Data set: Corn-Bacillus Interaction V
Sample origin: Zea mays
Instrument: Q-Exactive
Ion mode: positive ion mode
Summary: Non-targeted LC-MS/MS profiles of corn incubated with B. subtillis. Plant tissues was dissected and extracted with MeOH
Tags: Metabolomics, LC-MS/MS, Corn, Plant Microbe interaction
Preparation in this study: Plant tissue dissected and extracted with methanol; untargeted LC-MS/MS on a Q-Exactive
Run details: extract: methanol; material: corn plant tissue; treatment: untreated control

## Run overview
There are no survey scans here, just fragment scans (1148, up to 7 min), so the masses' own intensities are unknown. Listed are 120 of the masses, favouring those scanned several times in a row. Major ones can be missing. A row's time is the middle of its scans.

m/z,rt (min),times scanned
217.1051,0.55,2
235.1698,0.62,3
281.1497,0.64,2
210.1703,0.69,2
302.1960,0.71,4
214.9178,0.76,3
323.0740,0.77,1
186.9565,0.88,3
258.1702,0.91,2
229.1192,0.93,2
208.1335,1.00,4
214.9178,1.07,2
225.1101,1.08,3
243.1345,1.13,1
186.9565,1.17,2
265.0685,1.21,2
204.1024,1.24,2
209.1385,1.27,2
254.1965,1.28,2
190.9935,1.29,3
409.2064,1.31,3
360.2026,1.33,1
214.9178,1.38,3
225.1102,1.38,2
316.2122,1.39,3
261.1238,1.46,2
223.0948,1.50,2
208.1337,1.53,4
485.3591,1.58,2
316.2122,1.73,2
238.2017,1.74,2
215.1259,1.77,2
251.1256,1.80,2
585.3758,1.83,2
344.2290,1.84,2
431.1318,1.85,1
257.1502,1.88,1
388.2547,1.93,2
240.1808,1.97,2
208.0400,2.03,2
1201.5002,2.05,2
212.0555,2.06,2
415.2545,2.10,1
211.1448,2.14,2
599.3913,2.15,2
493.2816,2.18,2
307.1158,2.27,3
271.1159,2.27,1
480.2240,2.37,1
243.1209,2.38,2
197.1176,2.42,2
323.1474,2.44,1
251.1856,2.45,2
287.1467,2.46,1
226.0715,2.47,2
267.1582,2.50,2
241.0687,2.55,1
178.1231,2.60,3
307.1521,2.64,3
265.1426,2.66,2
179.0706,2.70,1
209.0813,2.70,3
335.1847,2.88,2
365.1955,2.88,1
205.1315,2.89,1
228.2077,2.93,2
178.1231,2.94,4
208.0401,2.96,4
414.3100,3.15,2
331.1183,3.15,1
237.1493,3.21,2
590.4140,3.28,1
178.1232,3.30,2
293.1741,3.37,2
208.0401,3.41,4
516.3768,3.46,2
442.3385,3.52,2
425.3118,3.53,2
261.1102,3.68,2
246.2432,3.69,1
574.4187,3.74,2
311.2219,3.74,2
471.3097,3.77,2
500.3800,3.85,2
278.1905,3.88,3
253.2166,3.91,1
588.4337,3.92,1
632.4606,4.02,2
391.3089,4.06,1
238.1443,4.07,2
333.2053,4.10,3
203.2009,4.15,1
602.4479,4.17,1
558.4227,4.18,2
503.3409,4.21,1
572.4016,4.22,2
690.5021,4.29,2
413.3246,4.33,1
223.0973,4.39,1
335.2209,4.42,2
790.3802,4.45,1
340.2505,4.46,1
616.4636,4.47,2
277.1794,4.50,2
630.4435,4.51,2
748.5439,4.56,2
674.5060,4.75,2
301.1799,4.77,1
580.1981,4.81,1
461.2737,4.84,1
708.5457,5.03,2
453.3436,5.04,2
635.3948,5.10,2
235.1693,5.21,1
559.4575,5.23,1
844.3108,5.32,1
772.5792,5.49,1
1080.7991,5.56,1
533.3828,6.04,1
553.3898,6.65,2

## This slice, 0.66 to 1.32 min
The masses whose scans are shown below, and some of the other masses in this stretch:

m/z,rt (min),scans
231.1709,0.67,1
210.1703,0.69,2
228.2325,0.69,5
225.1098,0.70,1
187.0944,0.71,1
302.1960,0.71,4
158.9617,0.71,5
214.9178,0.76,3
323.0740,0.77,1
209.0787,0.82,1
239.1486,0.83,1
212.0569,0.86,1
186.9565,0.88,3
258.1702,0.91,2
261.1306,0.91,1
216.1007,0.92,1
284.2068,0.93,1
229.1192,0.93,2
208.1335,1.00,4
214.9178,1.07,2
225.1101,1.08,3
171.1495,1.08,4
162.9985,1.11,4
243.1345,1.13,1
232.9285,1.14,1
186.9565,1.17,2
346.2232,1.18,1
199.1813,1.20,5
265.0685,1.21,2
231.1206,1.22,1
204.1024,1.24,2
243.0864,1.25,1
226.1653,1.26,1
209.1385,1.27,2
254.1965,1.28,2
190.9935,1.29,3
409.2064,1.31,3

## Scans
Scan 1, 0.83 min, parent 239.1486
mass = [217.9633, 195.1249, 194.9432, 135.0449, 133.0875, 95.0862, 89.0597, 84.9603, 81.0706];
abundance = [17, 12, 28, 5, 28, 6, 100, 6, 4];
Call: [M+H]+ of C10H22O6, probably pentaethylene glycol, OCCOCCOCCOCCOCCO. Estimated probability 0.77. Likely class: Organooxygen compounds.
Chance of each structure for C10H22O6 [M+H]+:
  0.77 pentaethylene glycol, OCCOCCOCCOCCOCCO
  0.23 none of these
Peak assignments:
  95.0862 C7H11+
  89.0597 C4H9O2+ (piece *CCOCCO)
  81.0706 C6H9+

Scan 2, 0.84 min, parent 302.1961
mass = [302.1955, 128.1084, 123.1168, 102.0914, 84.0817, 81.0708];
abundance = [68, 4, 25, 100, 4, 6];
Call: Best ion formula, uncertain: C15H28NO5+. This scan alone may not settle the call. Estimated probability 0.80.
Peak assignments:
  302.1955 C15H28NO5+ (precursor)
  123.1168 C9H15+
  102.0914 C5H12NO+
  84.0817 C5H10N+
  81.0708 C6H9+

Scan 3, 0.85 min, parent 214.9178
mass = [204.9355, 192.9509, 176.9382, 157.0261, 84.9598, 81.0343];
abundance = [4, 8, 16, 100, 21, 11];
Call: Reads as inorganic or metal-containing ion. Estimated probability 0.80.

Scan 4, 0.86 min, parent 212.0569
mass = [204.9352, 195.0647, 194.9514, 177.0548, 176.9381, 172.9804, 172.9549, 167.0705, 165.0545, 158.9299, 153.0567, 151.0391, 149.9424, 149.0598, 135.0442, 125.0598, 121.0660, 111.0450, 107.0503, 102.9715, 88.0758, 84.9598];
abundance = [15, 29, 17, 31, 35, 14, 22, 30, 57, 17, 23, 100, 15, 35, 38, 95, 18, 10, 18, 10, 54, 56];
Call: Best ion formula, uncertain: C9H10NO5+. This scan alone may not settle the call.

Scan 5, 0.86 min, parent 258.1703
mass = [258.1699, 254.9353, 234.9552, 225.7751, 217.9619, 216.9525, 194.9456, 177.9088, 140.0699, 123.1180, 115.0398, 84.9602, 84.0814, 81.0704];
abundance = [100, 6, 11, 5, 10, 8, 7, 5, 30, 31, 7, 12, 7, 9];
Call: Ion formula C13H24NO4+; adduct and structure open. This scan alone may not settle the call.

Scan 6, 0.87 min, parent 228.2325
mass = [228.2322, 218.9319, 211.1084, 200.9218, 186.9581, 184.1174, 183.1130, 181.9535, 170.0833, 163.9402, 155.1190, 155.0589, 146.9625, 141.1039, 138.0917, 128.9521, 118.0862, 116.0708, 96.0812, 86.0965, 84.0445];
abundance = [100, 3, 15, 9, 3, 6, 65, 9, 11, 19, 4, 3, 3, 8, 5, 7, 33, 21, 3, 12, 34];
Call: Best ion formula, uncertain: C14H30NO+. This scan alone may not settle the call.

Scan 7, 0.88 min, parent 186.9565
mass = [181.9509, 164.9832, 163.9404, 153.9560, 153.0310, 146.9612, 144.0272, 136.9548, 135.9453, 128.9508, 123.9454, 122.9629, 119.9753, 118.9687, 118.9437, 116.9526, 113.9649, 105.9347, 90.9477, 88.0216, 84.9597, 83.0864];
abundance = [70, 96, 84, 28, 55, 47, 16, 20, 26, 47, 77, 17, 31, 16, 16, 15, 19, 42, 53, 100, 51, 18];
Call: Reads as inorganic or metal-containing ion. Estimated probability 0.80.

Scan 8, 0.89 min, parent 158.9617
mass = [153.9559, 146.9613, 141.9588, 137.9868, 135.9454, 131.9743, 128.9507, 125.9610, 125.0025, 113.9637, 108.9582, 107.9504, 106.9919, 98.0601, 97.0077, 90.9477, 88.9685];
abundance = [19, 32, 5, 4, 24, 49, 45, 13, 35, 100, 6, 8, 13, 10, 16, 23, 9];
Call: Reads as salt cluster ion. Estimated probability 0.80.

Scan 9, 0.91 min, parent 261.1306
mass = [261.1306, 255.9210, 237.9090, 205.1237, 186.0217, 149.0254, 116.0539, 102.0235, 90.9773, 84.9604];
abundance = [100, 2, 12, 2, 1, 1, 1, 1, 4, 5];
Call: Elutes with scan 1, and the two masses fit one molecule, C10H22O6, as [M+H]+ there and [M+Na]+ here. That would make the ion C10H22NaO6+.

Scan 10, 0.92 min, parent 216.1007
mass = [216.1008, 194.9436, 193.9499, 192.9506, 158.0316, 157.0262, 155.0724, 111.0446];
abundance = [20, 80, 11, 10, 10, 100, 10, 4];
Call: Best ion formula, uncertain: C11H15NNaO2+. This ion alone may not settle the call.

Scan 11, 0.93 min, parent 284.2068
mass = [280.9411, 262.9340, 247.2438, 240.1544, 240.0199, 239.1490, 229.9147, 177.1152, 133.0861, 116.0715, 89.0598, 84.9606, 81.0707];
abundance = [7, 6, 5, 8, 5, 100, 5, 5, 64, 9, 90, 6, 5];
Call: Tentatively 3,6,9,12,15-Pentaoxaheptadecan-1-ol, CCOCCOCCOCCOCCOCCO (C12H26O6, [M+NH4]+). Estimated probability 0.53. Likely class: Organooxygen compounds.
Chance of each structure for C12H26O6 [M+NH4]+:
  0.53 3,6,9,12,15-Pentaoxaheptadecan-1-ol, CCOCCOCCOCCOCCOCCO
  0.47 none of these
Peak assignments:
  239.1490 C10H23O6+ (C2H7N lost)
  133.0861 C6H13O3+
  89.0598 C4H9O2+
  81.0707 C6H9+

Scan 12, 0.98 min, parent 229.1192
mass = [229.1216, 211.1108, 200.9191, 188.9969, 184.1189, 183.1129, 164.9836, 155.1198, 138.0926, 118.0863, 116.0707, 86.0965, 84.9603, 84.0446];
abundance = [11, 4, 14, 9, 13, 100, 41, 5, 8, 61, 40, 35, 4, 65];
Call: Tentatively Pyroglutamylvaline, CC(C)C(NC(=O)C1CCC(=O)N1)C(=O)O or a related isomer (C10H16N2O4, [M+H]+). Estimated probability 0.60. Likely class: Carboxylic acids and derivatives.
Peak assignments:
  183.1129 C9H15N2O2+ (CH2O2 lost)
  118.0863 C5H12NO2+
  116.0707 C5H10NO2+
  86.0965 C5H12N+
  84.0446 C4H6NO+

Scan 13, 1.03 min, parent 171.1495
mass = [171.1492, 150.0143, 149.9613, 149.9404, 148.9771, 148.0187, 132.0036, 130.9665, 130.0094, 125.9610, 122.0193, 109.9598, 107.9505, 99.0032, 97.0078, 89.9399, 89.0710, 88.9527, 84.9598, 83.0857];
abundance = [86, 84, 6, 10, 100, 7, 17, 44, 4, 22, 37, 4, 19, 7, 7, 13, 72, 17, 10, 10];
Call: Best ion formula, uncertain: C9H19N2O+. This scan alone may not settle the call. Much of the strong signal is not assigned to this ion.

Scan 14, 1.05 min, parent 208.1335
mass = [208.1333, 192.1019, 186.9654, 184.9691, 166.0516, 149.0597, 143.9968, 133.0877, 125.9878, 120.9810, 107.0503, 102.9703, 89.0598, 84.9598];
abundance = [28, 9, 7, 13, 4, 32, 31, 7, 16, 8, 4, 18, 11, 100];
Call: Best ion formula, uncertain: C12H18NO2+. Much of the strong signal is not assigned to this ion.

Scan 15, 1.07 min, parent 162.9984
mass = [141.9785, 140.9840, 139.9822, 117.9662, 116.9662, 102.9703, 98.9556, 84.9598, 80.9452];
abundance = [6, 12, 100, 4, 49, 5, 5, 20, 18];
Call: Reads as inorganic or metal-containing ion. Estimated probability 0.80.

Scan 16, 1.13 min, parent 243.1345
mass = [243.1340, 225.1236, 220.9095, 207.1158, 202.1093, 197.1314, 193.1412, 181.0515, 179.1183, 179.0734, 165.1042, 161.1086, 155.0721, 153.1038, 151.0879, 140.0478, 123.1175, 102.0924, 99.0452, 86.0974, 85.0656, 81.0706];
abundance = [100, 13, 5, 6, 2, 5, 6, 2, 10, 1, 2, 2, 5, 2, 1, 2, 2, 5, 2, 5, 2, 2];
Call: Ion C11H19N2O4+, likely [M+H]+ of C11H18N2O4; structure open. This scan alone may not settle the call. Estimated probability 0.90.
Peak assignments:
  243.1340 C11H19N2O4+ (precursor)
  225.1236 C11H17N2O3+ (H2O lost)
  179.1183 C10H15N2O+ (CH2O2 + H2O lost)
  155.0721 C11H9N+•
  140.0478 C7H8O3+•
  123.1175 C9H15+
  102.0924 C5H12NO+
  86.0974 C5H12N+
  85.0656 C5H9O+
  81.0706 C6H9+

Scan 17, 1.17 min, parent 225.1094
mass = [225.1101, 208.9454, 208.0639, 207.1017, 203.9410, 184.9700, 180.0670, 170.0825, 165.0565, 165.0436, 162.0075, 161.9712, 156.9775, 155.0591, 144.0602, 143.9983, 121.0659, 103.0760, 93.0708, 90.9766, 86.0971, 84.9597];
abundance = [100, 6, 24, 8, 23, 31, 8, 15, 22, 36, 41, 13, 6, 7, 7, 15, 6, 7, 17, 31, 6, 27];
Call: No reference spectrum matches. No confident formula. By mass alone: 103.0760 C5H11O2+.

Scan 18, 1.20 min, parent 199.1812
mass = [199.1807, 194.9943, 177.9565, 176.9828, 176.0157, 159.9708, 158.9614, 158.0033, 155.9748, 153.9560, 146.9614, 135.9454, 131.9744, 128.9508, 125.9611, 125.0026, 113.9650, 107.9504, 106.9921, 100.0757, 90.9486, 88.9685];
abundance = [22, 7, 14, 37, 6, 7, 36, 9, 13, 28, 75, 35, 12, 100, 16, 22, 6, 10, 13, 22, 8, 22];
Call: Best ion formula, uncertain: C11H23N2O+. The call may need more than this one scan. Much of the strong signal is not assigned to this ion.

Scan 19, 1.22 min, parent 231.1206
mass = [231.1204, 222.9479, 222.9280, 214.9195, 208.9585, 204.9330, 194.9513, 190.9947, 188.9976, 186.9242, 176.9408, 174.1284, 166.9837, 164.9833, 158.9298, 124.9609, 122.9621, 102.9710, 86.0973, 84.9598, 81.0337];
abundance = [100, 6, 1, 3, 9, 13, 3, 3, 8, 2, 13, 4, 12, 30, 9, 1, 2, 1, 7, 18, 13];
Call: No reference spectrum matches. No confident formula.

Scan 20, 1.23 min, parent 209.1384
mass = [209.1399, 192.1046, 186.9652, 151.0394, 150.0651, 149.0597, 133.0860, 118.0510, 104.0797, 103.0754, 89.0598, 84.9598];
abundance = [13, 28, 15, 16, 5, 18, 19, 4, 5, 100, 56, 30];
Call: Tentatively COCCOCCOCCOCCO (C9H20O5, [M+H]+). Estimated probability 0.66. Likely class: Organooxygen compounds.
Chance of each structure for C9H20O5 [M+H]+:
  0.66 COCCOCCOCCOCCO
  0.34 none of these
Peak assignments:
  209.1399 C9H21O5+ (precursor)
  133.0860 C6H13O3+ (C3H8O2 lost)
  103.0754 C5H11O2+
  89.0598 C4H9O2+

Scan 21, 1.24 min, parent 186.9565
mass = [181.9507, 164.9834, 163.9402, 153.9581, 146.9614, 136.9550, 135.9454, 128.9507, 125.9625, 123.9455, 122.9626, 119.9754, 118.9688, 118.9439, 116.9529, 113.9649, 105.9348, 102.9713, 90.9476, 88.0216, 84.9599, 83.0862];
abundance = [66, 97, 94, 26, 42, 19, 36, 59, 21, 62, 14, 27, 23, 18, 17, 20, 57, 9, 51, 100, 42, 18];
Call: Reads as inorganic or metal-containing ion. Estimated probability 0.80.

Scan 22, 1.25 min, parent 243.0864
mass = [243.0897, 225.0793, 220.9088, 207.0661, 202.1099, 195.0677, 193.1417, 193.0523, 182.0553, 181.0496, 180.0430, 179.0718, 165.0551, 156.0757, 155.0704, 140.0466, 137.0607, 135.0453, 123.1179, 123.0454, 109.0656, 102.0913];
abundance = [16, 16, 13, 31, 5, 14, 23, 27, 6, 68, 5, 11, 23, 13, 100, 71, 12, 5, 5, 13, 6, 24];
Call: Tentatively 2,3-dihydroxy-1-(4-hydroxy-3,5-dimethoxyphenyl)propan-1-one, COc1cc(C(=O)C(O)CO)cc(OC)c1O (C11H14O6, [M+H]+). This scan alone may not settle the call. Estimated probability 0.51.
Chance of each structure for C11H14O6 [M+H]+:
  0.51 2,3-dihydroxy-1-(4-hydroxy-3,5-dimethoxyphenyl)propan-1-one, COc1cc(C(=O)C(O)CO)cc(OC)c1O
  0.03 methyl 2-hydroxy-2-(4-hydroxy-3,5-dimethoxyphenyl)acetate, COC(=O)C(O)c1cc(OC)c(O)c(OC)c1
  0.03 syringylglycerol, COc1cc(C(=O)OCCO)cc(OC)c1O
  0.43 none of these
Peak assignments:
  207.0661 C11H11O4+ (2 H2O lost)
  181.0496 C9H9O4+ (C2H6O2 lost)
  165.0551 C9H9O3+ (C2H6O3 lost)
  155.0704 C8H11O3+ (C3H4O3 lost)
  140.0466 C7H8O3+•
  137.0607 C8H9O2+
  109.0656 C7H9O+

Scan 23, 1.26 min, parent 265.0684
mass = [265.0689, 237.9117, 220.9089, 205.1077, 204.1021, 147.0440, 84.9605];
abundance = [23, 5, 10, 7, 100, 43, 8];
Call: Comes out with scan 22, and the two masses fit one molecule, C11H14O6, as [M+H]+ there and [M+Na]+ here. So this ion is probably C11H14NaO6+.

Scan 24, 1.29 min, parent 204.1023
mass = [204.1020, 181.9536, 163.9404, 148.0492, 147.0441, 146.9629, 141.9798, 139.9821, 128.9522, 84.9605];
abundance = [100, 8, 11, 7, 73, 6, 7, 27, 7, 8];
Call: Best ion formula, uncertain: C12H14NO2+. Estimated probability 0.82.
Peak assignments:
  204.1020 C12H14NO2+ (precursor)
  147.0441 C9H7O2+ (C3H7N lost)

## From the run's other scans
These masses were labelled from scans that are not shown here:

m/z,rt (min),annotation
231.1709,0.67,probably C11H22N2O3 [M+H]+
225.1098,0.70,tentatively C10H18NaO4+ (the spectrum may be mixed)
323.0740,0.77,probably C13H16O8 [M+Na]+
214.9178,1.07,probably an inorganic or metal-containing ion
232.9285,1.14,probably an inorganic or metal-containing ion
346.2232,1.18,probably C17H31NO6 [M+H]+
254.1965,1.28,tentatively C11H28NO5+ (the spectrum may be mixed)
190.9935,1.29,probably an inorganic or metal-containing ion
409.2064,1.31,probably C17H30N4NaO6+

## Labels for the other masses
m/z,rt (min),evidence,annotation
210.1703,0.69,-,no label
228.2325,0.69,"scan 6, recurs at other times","tentatively C14H30NO+ (perhaps background, or a peak's tail)"
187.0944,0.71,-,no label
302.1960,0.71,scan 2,tentatively C15H28NO5+
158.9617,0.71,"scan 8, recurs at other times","probably a salt cluster ion (perhaps background, or a peak's tail)"
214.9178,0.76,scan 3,probably an inorganic or metal-containing ion
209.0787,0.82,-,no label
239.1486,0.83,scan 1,"likely pentaethylene glycol, C10H22O6 [M+H]+, usually a lab contaminant"
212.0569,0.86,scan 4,tentatively C9H10NO5+
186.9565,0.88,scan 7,probably an inorganic or metal-containing ion
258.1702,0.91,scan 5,probably C13H24NO4+
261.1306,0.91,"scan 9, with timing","probably [M+Na]+ of the molecule that gives 239.1486 (likely pentaethylene glycol), usually a lab contaminant"
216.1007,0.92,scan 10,tentatively C11H15NNaO2+
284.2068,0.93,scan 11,"tentatively 3,6,9,12,15-Pentaoxaheptadecan-1-ol, C12H26O6 [M+NH4]+, usually a lab contaminant"
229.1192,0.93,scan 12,"tentatively Pyroglutamylvaline or an isomer, C10H16N2O4 [M+H]+"
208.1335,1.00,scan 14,tentatively C12H18NO2+ (the spectrum may be mixed)
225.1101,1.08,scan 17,no label
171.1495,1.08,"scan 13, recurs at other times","tentatively C9H19N2O+ (the spectrum may be mixed) (perhaps background, or a peak's tail)"
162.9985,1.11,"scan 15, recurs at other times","probably an inorganic or metal-containing ion (perhaps background, or a peak's tail)"
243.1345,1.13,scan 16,probably C11H18N2O4 [M+H]+
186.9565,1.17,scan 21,probably an inorganic or metal-containing ion
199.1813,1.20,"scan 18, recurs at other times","tentatively C11H23N2O+ (the spectrum may be mixed) (perhaps background, or a peak's tail)"
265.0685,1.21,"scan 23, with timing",probably [M+Na]+ of the molecule that gives 243.0864 (C11H14O6)
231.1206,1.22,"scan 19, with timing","probably [M+Na]+ of the molecule that gives 209.1385 (tentatively COCCOCCOCCOCCO), usually a lab contaminant"
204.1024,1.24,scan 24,tentatively C12H14NO2+
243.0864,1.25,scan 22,"tentatively 2,3-dihydroxy-1-(4-hydroxy-3,5-dimethoxyphenyl)propan-1-one, C11H14O6 [M+H]+"
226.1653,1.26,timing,"probably [M+NH4]+ of the molecule that gives 209.1385 (tentatively COCCOCCOCCOCCO), usually a lab contaminant"
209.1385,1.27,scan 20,"tentatively COCCOCCOCCOCCO, C9H20O5 [M+H]+, usually a lab contaminant"

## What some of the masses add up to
- At 0.83 min, 2 masses probably come from one molecule, likely pentaethylene glycol (C10H22O6), usually a lab contaminant: 239.1486 [M+H]+ and 261.1306 [M+Na]+.
- At 1.25 min, 2 masses probably come from one molecule, tentatively 2,3-dihydroxy-1-(4-hydroxy-3,5-dimethoxyphenyl)propan-1-one (C11H14O6): 243.0864 [M+H]+ and 265.0685 [M+Na]+.
- At 1.27 min, 3 masses probably come from one molecule, tentatively COCCOCCOCCOCCO (C9H20O5), usually a lab contaminant: 209.1385 [M+H]+, 231.1206 [M+Na]+ and 226.1653 [M+NH4]+.